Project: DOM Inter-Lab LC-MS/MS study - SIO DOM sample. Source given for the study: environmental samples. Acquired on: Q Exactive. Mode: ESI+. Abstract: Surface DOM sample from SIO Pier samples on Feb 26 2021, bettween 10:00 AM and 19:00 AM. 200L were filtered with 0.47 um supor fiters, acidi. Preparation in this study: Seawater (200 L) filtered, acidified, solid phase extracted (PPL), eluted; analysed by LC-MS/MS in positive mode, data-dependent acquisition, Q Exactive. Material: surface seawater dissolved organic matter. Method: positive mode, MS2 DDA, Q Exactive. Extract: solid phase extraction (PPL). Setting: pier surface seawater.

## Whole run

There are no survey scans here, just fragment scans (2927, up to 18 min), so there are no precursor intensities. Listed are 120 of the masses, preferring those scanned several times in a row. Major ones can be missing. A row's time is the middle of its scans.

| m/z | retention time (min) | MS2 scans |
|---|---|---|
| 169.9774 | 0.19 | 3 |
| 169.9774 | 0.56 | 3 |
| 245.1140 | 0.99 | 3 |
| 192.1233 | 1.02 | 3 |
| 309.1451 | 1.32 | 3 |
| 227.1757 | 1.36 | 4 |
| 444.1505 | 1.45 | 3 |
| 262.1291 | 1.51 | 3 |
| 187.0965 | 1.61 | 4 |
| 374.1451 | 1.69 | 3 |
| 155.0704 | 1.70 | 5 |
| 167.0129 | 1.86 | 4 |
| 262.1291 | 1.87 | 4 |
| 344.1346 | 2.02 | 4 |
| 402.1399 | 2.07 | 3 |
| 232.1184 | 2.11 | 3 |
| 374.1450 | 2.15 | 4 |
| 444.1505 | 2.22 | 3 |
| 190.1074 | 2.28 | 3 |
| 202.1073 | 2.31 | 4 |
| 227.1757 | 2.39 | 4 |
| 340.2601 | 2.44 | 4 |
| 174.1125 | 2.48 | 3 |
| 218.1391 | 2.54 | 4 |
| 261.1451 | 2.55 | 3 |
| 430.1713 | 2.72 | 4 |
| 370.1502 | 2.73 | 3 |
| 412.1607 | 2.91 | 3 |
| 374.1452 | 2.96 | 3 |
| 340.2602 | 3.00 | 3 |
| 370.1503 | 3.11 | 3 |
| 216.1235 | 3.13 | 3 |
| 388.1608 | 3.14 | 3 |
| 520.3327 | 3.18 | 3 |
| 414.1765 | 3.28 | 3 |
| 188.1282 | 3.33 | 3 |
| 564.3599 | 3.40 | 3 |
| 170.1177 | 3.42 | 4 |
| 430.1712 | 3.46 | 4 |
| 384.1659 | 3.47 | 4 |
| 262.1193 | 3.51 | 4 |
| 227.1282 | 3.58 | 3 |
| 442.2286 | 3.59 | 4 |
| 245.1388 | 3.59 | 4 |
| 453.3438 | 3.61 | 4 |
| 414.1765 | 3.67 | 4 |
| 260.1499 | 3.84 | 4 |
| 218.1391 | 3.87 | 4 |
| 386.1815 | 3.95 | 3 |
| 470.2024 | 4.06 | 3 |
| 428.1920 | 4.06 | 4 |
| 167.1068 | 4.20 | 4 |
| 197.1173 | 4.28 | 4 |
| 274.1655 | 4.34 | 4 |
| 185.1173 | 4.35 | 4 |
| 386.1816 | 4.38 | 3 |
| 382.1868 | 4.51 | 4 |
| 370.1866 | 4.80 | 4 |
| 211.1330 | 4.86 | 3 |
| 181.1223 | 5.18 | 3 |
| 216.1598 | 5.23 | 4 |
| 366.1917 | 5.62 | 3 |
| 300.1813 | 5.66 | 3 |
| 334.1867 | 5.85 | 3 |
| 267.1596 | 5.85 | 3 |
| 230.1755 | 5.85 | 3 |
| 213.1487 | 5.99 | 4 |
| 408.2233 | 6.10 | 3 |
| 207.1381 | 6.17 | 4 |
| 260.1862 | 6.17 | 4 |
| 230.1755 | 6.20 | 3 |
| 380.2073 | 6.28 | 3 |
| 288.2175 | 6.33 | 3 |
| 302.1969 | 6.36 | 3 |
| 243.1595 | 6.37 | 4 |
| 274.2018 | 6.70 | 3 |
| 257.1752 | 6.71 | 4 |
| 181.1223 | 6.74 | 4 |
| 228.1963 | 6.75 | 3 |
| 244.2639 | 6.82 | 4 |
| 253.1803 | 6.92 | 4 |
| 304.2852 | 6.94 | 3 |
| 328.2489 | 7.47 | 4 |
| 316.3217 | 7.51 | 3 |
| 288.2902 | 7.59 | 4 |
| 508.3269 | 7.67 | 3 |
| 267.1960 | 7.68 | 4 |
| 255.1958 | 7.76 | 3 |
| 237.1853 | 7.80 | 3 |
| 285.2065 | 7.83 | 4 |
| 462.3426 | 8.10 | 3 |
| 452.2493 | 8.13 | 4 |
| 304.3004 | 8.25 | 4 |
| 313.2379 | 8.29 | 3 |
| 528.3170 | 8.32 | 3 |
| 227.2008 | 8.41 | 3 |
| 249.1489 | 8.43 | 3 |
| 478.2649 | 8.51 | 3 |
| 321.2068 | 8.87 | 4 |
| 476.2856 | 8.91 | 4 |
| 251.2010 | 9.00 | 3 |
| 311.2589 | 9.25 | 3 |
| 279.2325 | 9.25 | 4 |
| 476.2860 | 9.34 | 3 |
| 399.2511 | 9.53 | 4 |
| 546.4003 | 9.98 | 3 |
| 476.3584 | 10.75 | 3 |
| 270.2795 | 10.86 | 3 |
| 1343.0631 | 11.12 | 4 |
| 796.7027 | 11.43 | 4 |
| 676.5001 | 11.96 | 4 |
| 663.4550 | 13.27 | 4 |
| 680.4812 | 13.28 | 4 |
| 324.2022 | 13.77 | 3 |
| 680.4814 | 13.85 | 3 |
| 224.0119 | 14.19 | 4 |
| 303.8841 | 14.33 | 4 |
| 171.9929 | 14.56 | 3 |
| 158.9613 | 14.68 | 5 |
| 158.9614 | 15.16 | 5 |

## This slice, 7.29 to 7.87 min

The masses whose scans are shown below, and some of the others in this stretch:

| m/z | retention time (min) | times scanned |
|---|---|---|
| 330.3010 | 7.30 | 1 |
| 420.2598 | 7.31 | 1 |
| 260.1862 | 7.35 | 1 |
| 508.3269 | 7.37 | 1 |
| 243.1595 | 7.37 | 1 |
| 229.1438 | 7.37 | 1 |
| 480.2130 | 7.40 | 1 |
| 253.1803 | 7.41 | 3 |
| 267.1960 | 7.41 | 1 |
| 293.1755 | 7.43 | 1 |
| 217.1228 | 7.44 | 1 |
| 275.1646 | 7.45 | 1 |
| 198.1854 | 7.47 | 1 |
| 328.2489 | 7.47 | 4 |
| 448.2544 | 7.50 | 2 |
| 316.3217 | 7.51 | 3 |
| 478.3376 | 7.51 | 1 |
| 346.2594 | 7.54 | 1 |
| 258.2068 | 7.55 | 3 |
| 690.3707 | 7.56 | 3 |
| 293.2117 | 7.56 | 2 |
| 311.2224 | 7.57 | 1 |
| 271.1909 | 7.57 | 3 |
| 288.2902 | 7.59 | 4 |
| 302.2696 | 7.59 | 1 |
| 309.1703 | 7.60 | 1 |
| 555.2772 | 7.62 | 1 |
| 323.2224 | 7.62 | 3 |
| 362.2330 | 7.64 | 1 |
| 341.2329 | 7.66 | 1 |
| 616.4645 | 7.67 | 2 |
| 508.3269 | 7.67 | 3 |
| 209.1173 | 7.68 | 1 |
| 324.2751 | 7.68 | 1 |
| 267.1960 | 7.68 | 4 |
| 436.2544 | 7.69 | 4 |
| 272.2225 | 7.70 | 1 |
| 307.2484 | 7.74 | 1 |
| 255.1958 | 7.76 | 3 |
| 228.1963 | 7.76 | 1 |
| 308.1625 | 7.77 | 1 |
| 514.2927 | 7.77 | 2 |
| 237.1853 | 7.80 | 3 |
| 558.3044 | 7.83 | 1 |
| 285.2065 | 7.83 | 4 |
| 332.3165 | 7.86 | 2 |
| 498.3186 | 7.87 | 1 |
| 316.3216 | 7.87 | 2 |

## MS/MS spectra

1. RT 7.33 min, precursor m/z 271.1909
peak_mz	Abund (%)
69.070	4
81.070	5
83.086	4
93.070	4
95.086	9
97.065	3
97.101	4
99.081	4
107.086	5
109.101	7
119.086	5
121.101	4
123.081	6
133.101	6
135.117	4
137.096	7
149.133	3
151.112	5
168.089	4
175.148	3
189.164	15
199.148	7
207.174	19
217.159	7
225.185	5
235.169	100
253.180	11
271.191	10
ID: C15H27O4+; most likely C15H26O4 as [M+H]+. No structure assigned. Estimated probability 0.83. Class: Fatty Acyls.
Peaks: 81.070 C6H9+ | 83.086 C6H11+ | 93.070 C7H9+ | 95.086 C7H11+ | 97.101 C7H13+ | 99.081 C6H11O+ | 107.086 C8H11+ | 109.101 C8H13+ | 119.086 C9H11+ | 133.101 C10H13+ | 135.117 C10H15+ | 137.096 C9H13O+ | 151.112 C10H15O+ | 189.164 C14H21+ | 199.148 C15H19+ | 207.174 C14H23O+ (CH2O2 + H2O lost) | 217.159 C15H21O+ (3 H2O lost) | 225.185 C14H25O2+ (CH2O2 lost) | 235.169 C15H23O2+ (2 H2O lost) | 253.180 C15H25O3+ (H2O lost) | 271.191 C15H27O4+ precursor

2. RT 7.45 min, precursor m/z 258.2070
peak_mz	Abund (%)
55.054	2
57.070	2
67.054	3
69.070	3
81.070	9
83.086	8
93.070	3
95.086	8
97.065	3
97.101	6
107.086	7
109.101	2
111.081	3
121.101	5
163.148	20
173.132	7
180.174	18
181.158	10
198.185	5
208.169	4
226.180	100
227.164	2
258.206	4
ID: C14H28NO3+; most likely C14H27NO3 as [M+H]+. No structure assigned. Estimated probability 0.99. Class: Fatty Acyls.
Peaks: 81.070 C6H9+ | 83.086 C6H11+ | 95.086 C7H11+ | 97.101 C7H13+ | 107.086 C8H11+ | 163.148 C12H19+ | 173.132 C13H17+ | 180.174 C12H22N+ (C2H6O3 lost) | 181.158 C12H21O+ (C2H7NO2 lost) | 198.185 C12H24NO+ (C2H4O2 lost) | 208.169 C13H22NO+ | 226.180 C13H24NO2+ (CH4O lost) | 258.206 C14H28NO3+ precursor
Possible structures for C14H27NO3 [M+H]+ (probability): 0.09 COC(=O)CCCCCCCCCCCC(N)=O (in silico) | 0.03 14-amino-14-oxotetradecanoic acid, NC(=O)CCCCCCCCCCCCC(=O)O (in silico) | 0.88 none of these

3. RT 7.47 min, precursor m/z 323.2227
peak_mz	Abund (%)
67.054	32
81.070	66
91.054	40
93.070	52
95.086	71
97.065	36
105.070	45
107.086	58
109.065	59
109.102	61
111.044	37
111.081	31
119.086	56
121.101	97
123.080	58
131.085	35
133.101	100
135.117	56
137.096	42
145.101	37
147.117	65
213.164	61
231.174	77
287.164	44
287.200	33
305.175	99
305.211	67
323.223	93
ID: Composition C19H31O4+; not identified further. Estimated probability 1.00.
Peaks: 67.054 C5H7+ | 81.070 C6H9+ | 91.054 C7H7+ | 93.070 C7H9+ | 95.086 C7H11+ | 97.065 C6H9O+ | 105.070 C8H9+ | 107.086 C8H11+ | 109.065 C7H9O+ | 109.102 C8H13+ | 111.044 C6H7O2+ | 111.081 C7H11O+ | 119.086 C9H11+ | 131.085 C10H11+ | 133.101 C10H13+ | 135.117 C10H15+ | 137.096 C9H13O+ | 145.101 C11H13+ | 147.117 C11H15+ | 213.164 C16H21+ | 231.174 C16H23O+ (C3H8O3 lost) | 287.200 C19H27O2+ (2 H2O lost) | 305.211 C19H29O3+ (H2O lost) | 323.223 C19H31O4+ precursor

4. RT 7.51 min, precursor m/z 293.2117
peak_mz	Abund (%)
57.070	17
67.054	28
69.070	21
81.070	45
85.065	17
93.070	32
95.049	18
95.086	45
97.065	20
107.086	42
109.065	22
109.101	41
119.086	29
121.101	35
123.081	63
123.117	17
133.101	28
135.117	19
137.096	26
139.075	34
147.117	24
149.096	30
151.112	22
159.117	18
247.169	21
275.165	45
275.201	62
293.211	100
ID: Composition C18H29O3+; not identified further. Estimated probability 1.00.
Peaks: 57.070 C4H9+ | 67.054 C5H7+ | 69.070 C5H9+ | 81.070 C6H9+ | 85.065 C5H9O+ | 93.070 C7H9+ | 95.049 C6H7O+ | 95.086 C7H11+ | 97.065 C6H9O+ | 107.086 C8H11+ | 109.065 C7H9O+ | 109.101 C8H13+ | 119.086 C9H11+ | 123.117 C9H15+ | 133.101 C10H13+ | 135.117 C10H15+ | 137.096 C9H13O+ | 139.075 C8H11O2+ | 147.117 C11H15+ | 149.096 C10H13O+ | 151.112 C10H15O+ | 159.117 C12H15+ | 247.169 C16H23O2+ (C2H6O lost) | 275.201 C18H27O2+ (H2O lost) | 293.211 C18H29O3+ precursor

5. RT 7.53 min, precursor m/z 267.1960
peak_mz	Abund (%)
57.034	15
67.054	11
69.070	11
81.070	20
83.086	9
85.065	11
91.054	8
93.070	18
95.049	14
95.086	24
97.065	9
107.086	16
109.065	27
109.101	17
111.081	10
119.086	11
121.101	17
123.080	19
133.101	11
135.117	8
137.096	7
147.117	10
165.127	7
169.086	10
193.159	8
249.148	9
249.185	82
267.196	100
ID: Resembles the [M+H-2H2O]+ spectrum of FA 18:2;O3 (m/z 293.2111); the precursor differs by -C2H2. That gives C16H27O3+. The scaffold is a hypothesis.
Peaks: 67.054 C5H7+ | 69.070 C5H9+ | 81.070 C6H9+ | 83.086 C6H11+ | 91.054 C7H7+ | 93.070 C7H9+ | 95.049 C6H7O+ | 95.086 C7H11+ | 97.065 C6H9O+ | 107.086 C8H11+ | 109.065 C7H9O+ | 109.101 C8H13+ | 111.081 C7H11O+ | 119.086 C9H11+ | 133.101 C10H13+ | 135.117 C10H15+ | 137.096 C9H13O+ | 147.117 C11H15+ | 249.185 C16H25O2+ (H2O lost) | 267.196 C16H27O3+ precursor

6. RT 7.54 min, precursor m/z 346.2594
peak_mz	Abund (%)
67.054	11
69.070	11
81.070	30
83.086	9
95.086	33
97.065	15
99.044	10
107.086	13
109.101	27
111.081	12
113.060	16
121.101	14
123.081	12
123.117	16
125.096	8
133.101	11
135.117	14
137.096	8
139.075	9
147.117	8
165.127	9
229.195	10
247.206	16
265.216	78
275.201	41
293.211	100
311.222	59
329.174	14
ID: C18H36NO5+; most likely C18H32O5 as [M+NH4]+. No structure assigned. Estimated probability 0.95.
Peaks: 67.054 C5H7+ | 69.070 C5H9+ | 81.070 C6H9+ | 83.086 C6H11+ | 95.086 C7H11+ | 97.065 C6H9O+ | 99.044 C5H7O2+ | 107.086 C8H11+ | 109.101 C8H13+ | 111.081 C7H11O+ | 113.060 C6H9O2+ | 123.117 C9H15+ | 125.096 C8H13O+ | 133.101 C10H13+ | 135.117 C10H15+ | 137.096 C9H13O+ | 139.075 C8H11O2+ | 147.117 C11H15+ | 165.127 C11H17O+ | 229.195 C17H25+ | 247.206 C17H27O+ | 265.216 C17H29O2+ | 275.201 C18H27O2+ | 293.211 C18H29O3+ (2 H2O + NH3 lost) | 311.222 C18H31O4+ (H2O + NH3 lost)

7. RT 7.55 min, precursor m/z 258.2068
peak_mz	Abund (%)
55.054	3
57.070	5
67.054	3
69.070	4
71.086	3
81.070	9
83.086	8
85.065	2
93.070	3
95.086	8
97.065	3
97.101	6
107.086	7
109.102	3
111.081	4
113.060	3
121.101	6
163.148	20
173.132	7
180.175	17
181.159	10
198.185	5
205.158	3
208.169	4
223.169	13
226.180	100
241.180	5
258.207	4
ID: Composition C14H28NO3+; not identified further. Estimated probability 1.00. Class: Fatty Acyls.
Peaks: 57.070 C4H9+ | 81.070 C6H9+ | 83.086 C6H11+ | 95.086 C7H11+ | 97.101 C7H13+ | 107.086 C8H11+ | 111.081 C7H11O+ | 163.148 C12H19+ | 173.132 C13H17+ | 180.175 C12H22N+ (C2H6O3 lost) | 181.159 C12H21O+ (C2H7NO2 lost) | 198.185 C12H24NO+ (C2H4O2 lost) | 223.169 C14H23O2+ (H2O + NH3 lost) | 226.180 C13H24NO2+ (CH4O lost) | 241.180 C14H25O3+ (NH3 lost) | 258.207 C14H28NO3+ precursor

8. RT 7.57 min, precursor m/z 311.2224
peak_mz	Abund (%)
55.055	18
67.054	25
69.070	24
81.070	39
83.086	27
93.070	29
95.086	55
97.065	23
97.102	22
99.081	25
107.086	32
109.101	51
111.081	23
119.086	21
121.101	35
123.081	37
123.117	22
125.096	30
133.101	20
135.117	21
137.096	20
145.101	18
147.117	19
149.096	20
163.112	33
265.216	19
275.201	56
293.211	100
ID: Appears at about the same time as scan 6, and the two masses fit one molecule, C18H32O5, as [M+NH4]+ there and [M+H-H2O]+ here. So this ion is probably C18H31O4+.
Peaks: 55.055 C4H7+ | 67.054 C5H7+ | 69.070 C5H9+ | 81.070 C6H9+ | 83.086 C6H11+ | 93.070 C7H9+ | 95.086 C7H11+ | 97.065 C6H9O+ | 97.102 C7H13+ | 99.081 C6H11O+ | 107.086 C8H11+ | 109.101 C8H13+ | 111.081 C7H11O+ | 119.086 C9H11+ | 123.117 C9H15+ | 125.096 C8H13O+ | 133.101 C10H13+ | 135.117 C10H15+ | 137.096 C9H13O+ | 145.101 C11H13+ | 147.117 C11H15+ | 149.096 C10H13O+ | 163.112 C11H15O+ | 265.216 C17H29O2+ (CH2O2 lost) | 275.201 C18H27O2+ (2 H2O lost) | 293.211 C18H29O3+ (H2O lost)

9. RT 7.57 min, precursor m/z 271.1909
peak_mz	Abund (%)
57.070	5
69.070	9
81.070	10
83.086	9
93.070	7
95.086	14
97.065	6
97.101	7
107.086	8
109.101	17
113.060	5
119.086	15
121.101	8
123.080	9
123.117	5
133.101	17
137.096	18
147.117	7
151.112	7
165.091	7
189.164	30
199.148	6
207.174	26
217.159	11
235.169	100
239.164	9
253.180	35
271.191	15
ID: Composition C15H27O4+; not identified further. Estimated probability 1.00.
Peaks: 57.070 C4H9+ | 69.070 C5H9+ | 81.070 C6H9+ | 83.086 C6H11+ | 93.070 C7H9+ | 95.086 C7H11+ | 97.065 C6H9O+ | 97.101 C7H13+ | 107.086 C8H11+ | 109.101 C8H13+ | 113.060 C6H9O2+ | 119.086 C9H11+ | 123.117 C9H15+ | 133.101 C10H13+ | 137.096 C9H13O+ | 147.117 C11H15+ | 151.112 C10H15O+ | 189.164 C14H21+ | 199.148 C15H19+ | 207.174 C14H23O+ (CH2O2 + H2O lost) | 217.159 C15H21O+ (3 H2O lost) | 235.169 C15H23O2+ (2 H2O lost) | 239.164 C14H23O3+ (CH4O lost) | 253.180 C15H25O3+ (H2O lost) | 271.191 C15H27O4+ precursor

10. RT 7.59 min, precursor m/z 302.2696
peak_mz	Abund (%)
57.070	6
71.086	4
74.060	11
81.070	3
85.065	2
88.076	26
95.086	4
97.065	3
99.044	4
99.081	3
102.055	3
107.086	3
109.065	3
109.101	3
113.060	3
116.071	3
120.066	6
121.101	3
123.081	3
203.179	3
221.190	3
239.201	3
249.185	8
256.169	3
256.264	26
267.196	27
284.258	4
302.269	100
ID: Composition C17H36NO3+; not identified further. Estimated probability 1.00. Class: Carboxylic acids and derivatives.
Peaks: 57.070 C4H9+ | 71.086 C5H11+ | 74.060 C3H8NO+ | 81.070 C6H9+ | 85.065 C5H9O+ | 88.076 C4H10NO+ | 95.086 C7H11+ | 97.065 C6H9O+ | 99.044 C5H7O2+ | 99.081 C6H11O+ | 102.055 C4H8NO2+ | 107.086 C8H11+ | 109.065 C7H9O+ | 109.101 C8H13+ | 113.060 C6H9O2+ | 116.071 C5H10NO2+ | 120.066 C4H10NO3+ | 203.179 C15H23+ | 221.190 C15H25O+ | 239.201 C15H27O2+ | 256.264 C16H34NO+ (CH2O2 lost) | 284.258 C17H34NO2+ (H2O lost) | 302.269 C17H36NO3+ precursor

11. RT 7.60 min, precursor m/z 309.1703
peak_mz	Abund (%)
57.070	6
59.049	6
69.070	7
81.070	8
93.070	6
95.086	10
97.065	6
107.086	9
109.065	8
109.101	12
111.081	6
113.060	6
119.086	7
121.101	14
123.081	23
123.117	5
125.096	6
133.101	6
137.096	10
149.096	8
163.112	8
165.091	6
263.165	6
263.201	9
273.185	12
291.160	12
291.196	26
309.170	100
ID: Mass differences fit H2O to 291.160, CH2O2 to 263.165, C6H10O4 to 163.112. Small ions: 149.096 C10H13O+, 133.101 C10H13+, 125.096 C8H13O+, 123.117 C9H15+, 119.086 C9H11+, 113.060 C6H9O2+, 111.081 C7H11O+, 109.101 C8H13+, 109.065 C7H9O+, 107.086 C8H11+, 97.065 C6H9O+, 95.086 C7H11+, 93.070 C7H9+, 81.070 C6H9+, 69.070 C5H9+, 59.049 C3H7O+, 57.070 C4H9+.

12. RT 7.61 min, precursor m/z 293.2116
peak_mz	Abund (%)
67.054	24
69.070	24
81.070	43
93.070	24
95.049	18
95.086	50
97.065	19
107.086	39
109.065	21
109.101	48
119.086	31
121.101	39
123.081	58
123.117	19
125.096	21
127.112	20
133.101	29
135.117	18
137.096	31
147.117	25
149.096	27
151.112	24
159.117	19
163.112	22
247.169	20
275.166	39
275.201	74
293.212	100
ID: Appears at about the same time as scan 6, and the two masses fit one molecule, C18H32O5, as [M+NH4]+ there and [M+H-2H2O]+ here. That would make the ion C18H29O3+.
Peaks: 67.054 C5H7+ | 69.070 C5H9+ | 81.070 C6H9+ | 93.070 C7H9+ | 95.049 C6H7O+ | 95.086 C7H11+ | 97.065 C6H9O+ | 107.086 C8H11+ | 109.065 C7H9O+ | 109.101 C8H13+ | 119.086 C9H11+ | 123.117 C9H15+ | 125.096 C8H13O+ | 127.112 C8H15O+ | 133.101 C10H13+ | 135.117 C10H15+ | 137.096 C9H13O+ | 147.117 C11H15+ | 149.096 C10H13O+ | 151.112 C10H15O+ | 159.117 C12H15+ | 163.112 C11H15O+ | 247.169 C16H23O2+ (C2H6O lost) | 275.201 C18H27O2+ (H2O lost) | 293.212 C18H29O3+ precursor

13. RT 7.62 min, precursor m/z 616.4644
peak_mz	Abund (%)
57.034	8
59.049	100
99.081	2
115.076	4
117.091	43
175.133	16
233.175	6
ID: Likely PPG (10), CC(O)COC(C)COC(C)COC(C)COC(C)COC(C)COC(C)COC(C)COC(C)COC(C)CO (C30H62O11, [M+NH4]+). Estimated probability 0.81. Class: Organooxygen compounds.
Peaks: 57.034 C3H5O+ | 59.049 C3H7O+ | 117.091 C6H13O2+ | 175.133 C9H19O3+ | 233.175 C12H25O4+
Possible structures for C30H62O11 [M+NH4]+ (probability): 0.81 PPG (10), CC(O)COC(C)COC(C)COC(C)COC(C)COC(C)COC(C)COC(C)COC(C)COC(C)CO | 0.06 CC(O)COC(C)COC(C)COC(C)COC(C)COCC(C)OCC(C)OCC(C)OCC(C)OCC(C)O | 0.13 none of these

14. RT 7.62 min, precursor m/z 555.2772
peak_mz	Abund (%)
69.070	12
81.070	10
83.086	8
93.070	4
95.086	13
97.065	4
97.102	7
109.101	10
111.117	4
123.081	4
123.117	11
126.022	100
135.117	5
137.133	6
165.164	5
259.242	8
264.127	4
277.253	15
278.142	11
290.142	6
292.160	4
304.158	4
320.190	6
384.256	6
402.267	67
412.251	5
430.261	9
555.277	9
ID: C24H47N2O8S2+; most likely C24H46N2O8S2 as [M+H]+. No structure assigned. Estimated probability 0.76.
Peaks: 69.070 C5H9+ | 81.070 C6H9+ | 83.086 C6H11+ | 93.070 C7H9+ | 95.086 C7H11+ | 97.102 C7H13+ | 109.101 C8H13+ | 123.117 C9H15+ | 126.022 C2H8NO3S+ | 135.117 C10H15+ | 137.133 C10H17+ | 165.164 C12H21+ | 259.242 C19H31+ | 264.127 C11H22NO4S+ | 277.253 C19H33O+ | 278.142 C12H24NO4S+ | 320.190 C15H30NO4S+ | 384.256 C21H38NO3S+ | 402.267 C21H40NO4S+ | 412.251 C22H38NO4S+ | 430.261 C22H40NO5S+ | 555.277 C24H47N2O8S2+ precursor

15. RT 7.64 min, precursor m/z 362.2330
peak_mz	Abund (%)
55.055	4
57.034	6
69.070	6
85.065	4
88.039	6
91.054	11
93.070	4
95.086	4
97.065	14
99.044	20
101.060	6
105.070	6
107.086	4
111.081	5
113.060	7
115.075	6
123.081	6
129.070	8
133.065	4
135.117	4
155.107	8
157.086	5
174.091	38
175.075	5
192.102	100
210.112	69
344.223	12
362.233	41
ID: Composition C21H32NO4+; not identified further. Estimated probability 0.99.
Peaks: 55.055 C4H7+ | 57.034 C3H5O+ | 69.070 C5H9+ | 85.065 C5H9O+ | 88.039 C3H6NO2+ | 91.054 C7H7+ | 93.070 C7H9+ | 97.065 C6H9O+ | 99.044 C5H7O2+ | 101.060 C5H9O2+ | 105.070 C8H9+ | 111.081 C7H11O+ | 113.060 C6H9O2+ | 115.075 C6H11O2+ | 129.070 C10H9+ | 133.065 C9H9O+ | 135.117 C10H15+ | 155.107 C9H15O2+ | 157.086 C8H13O3+ | 174.091 C11H12NO+ | 175.075 C11H11O2+ | 192.102 C11H14NO2+ | 210.112 C11H16NO3+ | 344.223 C21H30NO3+ (H2O lost) | 362.233 C21H32NO4+ precursor

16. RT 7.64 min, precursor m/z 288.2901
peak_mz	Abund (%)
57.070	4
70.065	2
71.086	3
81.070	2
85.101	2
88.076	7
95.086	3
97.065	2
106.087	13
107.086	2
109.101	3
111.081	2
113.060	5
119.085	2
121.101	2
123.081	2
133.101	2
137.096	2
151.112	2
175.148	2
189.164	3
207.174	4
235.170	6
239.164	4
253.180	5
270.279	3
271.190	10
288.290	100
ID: Composition C17H38NO2+; not identified further. Estimated probability 0.97.
Peaks: 57.070 C4H9+ | 70.065 C4H8N+ | 71.086 C5H11+ | 81.070 C6H9+ | 85.101 C6H13+ | 88.076 C4H10NO+ | 95.086 C7H11+ | 97.065 C6H9O+ | 106.087 C4H12NO2+ | 107.086 C8H11+ | 109.101 C8H13+ | 111.081 C7H11O+ | 270.279 C17H36NO+ (H2O lost) | 288.290 C17H38NO2+ precursor
Possible structures for C17H34O2 [M+NH4]+ (probability): 0.25 Methyl hexadecanoate, CCCCCCCCCCCCCCCC(=O)OC | 0.16 FA 17:0, CCCCCCCCCCCCCCCCC(=O)O | 0.59 none of these

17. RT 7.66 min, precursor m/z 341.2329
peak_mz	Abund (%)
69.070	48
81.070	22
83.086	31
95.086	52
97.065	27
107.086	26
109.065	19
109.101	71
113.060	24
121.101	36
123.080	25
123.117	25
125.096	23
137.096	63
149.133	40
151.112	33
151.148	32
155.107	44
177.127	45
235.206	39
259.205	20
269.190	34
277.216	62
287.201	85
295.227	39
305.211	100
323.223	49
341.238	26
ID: C19H33O5+; most likely C19H32O5 as [M+H]+. No structure assigned. Estimated probability 0.81.
Peaks: 69.070 C5H9+ | 81.070 C6H9+ | 83.086 C6H11+ | 95.086 C7H11+ | 97.065 C6H9O+ | 107.086 C8H11+ | 109.065 C7H9O+ | 109.101 C8H13+ | 113.060 C6H9O2+ | 123.117 C9H15+ | 125.096 C8H13O+ | 137.096 C9H13O+ | 149.133 C11H17+ | 151.112 C10H15O+ | 151.148 C11H19+ | 155.107 C9H15O2+ | 177.127 C12H17O+ | 235.206 C16H27O+ | 259.205 C18H27O+ | 269.190 C19H25O+ | 277.216 C18H29O2+ (CH2O2 + H2O lost) | 287.201 C19H27O2+ (3 H2O lost) | 295.227 C18H31O3+ (CH2O2 lost) | 305.211 C19H29O3+ (2 H2O lost) | 323.223 C19H31O4+ (H2O lost)

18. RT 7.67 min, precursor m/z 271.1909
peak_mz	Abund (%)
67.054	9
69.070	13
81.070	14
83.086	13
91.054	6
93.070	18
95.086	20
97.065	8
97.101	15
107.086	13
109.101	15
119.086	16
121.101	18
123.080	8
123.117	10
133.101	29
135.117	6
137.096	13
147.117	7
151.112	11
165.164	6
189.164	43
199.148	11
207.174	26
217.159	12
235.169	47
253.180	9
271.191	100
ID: Composition C15H27O4+; not identified further. Estimated probability 1.00. Class: Fatty Acyls.
Peaks: 67.054 C5H7+ | 69.070 C5H9+ | 81.070 C6H9+ | 83.086 C6H11+ | 91.054 C7H7+ | 93.070 C7H9+ | 95.086 C7H11+ | 97.065 C6H9O+ | 97.101 C7H13+ | 107.086 C8H11+ | 109.101 C8H13+ | 119.086 C9H11+ | 123.117 C9H15+ | 133.101 C10H13+ | 135.117 C10H15+ | 137.096 C9H13O+ | 147.117 C11H15+ | 151.112 C10H15O+ | 165.164 C12H21+ | 189.164 C14H21+ | 199.148 C15H19+ | 207.174 C14H23O+ (CH2O2 + H2O lost) | 217.159 C15H21O+ (3 H2O lost) | 235.169 C15H23O2+ (2 H2O lost) | 253.180 C15H25O3+ (H2O lost) | 271.191 C15H27O4+ precursor

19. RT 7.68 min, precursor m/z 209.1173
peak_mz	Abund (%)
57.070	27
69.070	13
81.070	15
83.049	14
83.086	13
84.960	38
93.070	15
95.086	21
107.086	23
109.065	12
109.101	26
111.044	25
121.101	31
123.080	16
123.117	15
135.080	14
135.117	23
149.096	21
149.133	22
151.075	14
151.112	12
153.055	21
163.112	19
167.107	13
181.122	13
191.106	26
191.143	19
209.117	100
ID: Composition C12H17O3+; not identified further. Estimated probability 0.99.
Peaks: 57.070 C4H9+ | 69.070 C5H9+ | 81.070 C6H9+ | 83.049 C5H7O+ | 83.086 C6H11+ | 93.070 C7H9+ | 95.086 C7H11+ | 107.086 C8H11+ | 109.065 C7H9O+ | 109.101 C8H13+ | 111.044 C6H7O2+ (C6H10O lost) | 123.117 C9H15+ (C3H2O3 lost) | 135.080 C9H11O+ (C3H6O2 lost) | 135.117 C10H15+ (C2H2O3 lost) | 149.096 C10H13O+ (C2H4O2 lost) | 151.075 C9H11O2+ (C3H6O lost) | 151.112 C10H15O+ (C2H2O2 lost) | 153.055 C8H9O3+ (C4H8 lost) | 163.112 C11H15O+ (CH2O2 lost) | 167.107 C10H15O2+ (C2H2O lost) | 181.122 C11H17O2+ (CO lost) | 191.106 C12H15O2+ (H2O lost) | 209.117 C12H17O3+ precursor

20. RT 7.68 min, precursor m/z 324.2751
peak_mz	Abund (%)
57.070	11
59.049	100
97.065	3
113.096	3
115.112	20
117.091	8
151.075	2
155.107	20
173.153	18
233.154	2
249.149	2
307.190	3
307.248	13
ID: C16H38NO5+; most likely C16H34O5 as [M+NH4]+. No structure assigned. Estimated probability 0.96. Class: Organooxygen compounds.
Peaks: 57.070 C4H9+ | 59.049 C3H7O+ | 115.112 C7H15O+ | 117.091 C6H13O2+ | 155.107 C9H15O2+ | 173.153 C10H21O2+ | 307.248 C16H35O5+ (NH3 lost)

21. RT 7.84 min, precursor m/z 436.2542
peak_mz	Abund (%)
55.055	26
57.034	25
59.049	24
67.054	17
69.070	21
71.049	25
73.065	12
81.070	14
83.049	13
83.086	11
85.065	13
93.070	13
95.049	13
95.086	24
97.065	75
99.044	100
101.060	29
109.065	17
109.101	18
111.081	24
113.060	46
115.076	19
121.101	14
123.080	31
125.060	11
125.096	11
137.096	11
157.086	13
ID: C20H38NO9+; most likely C20H34O9 as [M+NH4]+. No structure assigned. Estimated probability 0.84.
Peaks: 55.055 C4H7+ | 57.034 C3H5O+ | 59.049 C3H7O+ | 67.054 C5H7+ | 69.070 C5H9+ | 71.049 C4H7O+ | 73.065 C4H9O+ | 81.070 C6H9+ | 83.049 C5H7O+ | 83.086 C6H11+ | 85.065 C5H9O+ | 93.070 C7H9+ | 95.049 C6H7O+ | 95.086 C7H11+ | 97.065 C6H9O+ | 99.044 C5H7O2+ | 101.060 C5H9O2+ | 109.065 C7H9O+ | 109.101 C8H13+ | 111.081 C7H11O+ | 113.060 C6H9O2+ | 115.076 C6H11O2+ | 125.060 C7H9O2+ | 125.096 C8H13O+ | 137.096 C9H13O+ | 157.086 C8H13O3+

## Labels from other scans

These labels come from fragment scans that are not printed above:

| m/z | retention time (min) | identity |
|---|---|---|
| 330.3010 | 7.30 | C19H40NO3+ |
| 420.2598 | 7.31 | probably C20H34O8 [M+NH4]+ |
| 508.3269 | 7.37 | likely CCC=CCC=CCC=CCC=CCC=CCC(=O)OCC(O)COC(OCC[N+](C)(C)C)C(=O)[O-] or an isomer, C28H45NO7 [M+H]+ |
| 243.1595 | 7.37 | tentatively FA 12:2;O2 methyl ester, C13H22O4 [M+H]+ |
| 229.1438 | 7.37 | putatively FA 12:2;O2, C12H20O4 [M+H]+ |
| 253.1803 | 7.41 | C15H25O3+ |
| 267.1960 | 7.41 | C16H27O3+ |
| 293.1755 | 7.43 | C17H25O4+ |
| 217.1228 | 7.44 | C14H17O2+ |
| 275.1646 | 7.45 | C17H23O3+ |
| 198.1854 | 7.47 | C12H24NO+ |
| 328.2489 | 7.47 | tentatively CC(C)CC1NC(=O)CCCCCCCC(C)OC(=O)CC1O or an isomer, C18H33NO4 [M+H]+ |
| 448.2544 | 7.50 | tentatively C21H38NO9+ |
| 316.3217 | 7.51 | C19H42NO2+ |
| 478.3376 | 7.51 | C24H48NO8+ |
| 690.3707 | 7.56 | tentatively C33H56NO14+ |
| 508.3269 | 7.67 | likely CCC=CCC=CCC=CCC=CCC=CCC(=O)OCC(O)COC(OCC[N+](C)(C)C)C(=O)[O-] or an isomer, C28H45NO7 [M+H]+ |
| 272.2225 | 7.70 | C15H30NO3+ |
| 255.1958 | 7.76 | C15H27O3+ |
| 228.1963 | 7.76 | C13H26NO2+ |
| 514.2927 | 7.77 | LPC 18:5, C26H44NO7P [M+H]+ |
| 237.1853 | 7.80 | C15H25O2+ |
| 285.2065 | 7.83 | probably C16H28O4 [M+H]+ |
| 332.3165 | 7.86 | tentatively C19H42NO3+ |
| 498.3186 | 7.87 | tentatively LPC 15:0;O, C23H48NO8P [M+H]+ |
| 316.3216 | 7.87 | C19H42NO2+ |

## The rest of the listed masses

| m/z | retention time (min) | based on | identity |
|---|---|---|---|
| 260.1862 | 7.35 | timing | probably [M+NH4]+ of the molecule that gives 243.1595 (tentatively FA 12:2;O2 methyl ester) |
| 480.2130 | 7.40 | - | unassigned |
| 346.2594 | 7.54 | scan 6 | probably C18H32O5 [M+NH4]+ |
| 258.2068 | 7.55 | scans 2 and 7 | probably C14H27NO3 [M+H]+ |
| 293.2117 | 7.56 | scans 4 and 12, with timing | probably [M+H-2H2O]+ of the molecule that gives 346.2594 (C18H32O5) |
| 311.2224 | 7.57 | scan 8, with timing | probably [M+H-H2O]+ of the molecule that gives 346.2594 (C18H32O5) |
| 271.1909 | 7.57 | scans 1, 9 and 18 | probably C15H26O4 [M+H]+ |
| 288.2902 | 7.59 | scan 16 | C17H38NO2+ |
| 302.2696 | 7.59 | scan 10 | C17H36NO3+ |
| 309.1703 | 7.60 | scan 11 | unassigned |
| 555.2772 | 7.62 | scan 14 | probably C24H46N2O8S2 [M+H]+ |
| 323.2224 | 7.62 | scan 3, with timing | probably [M+H-H2O]+ of the molecule that gives 341.2329 (C19H32O5) |
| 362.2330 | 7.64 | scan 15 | C21H32NO4+ |
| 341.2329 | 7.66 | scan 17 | probably C19H32O5 [M+H]+ |
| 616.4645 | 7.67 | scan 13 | likely PPG (10), C30H62O11 [M+NH4]+, usually a lab contaminant |
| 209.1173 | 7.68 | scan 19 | C12H17O3+ |
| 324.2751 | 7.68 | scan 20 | probably C16H34O5 [M+NH4]+ |
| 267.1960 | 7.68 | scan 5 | C16H27O3+ |
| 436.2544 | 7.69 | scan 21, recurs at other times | probably C20H34O9 [M+NH4]+ (perhaps background, or a peak's tail) |
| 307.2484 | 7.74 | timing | probably [M+H]+ of the molecule that gives 324.2751 (C16H34O5) |
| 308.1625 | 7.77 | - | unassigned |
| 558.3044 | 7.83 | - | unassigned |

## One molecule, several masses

- At 7.37 min, 2 masses probably come from one molecule, tentatively FA 12:2;O2 methyl ester (C13H22O4): 243.1595 [M+H]+ and 260.1862 [M+NH4]+.
- At 7.54 min, 3 masses probably come from one molecule, C18H32O5: 346.2594 [M+NH4]+, 311.2224 [M+H-H2O]+ and 293.2117 [M+H-2H2O]+.
- At 7.66 min, 2 masses probably come from one molecule, C19H32O5: 341.2329 [M+H]+ and 323.2224 [M+H-H2O]+.
- At 7.68 min, 2 masses probably come from one molecule, C16H34O5: 324.2751 [M+NH4]+ and 307.2484 [M+H]+.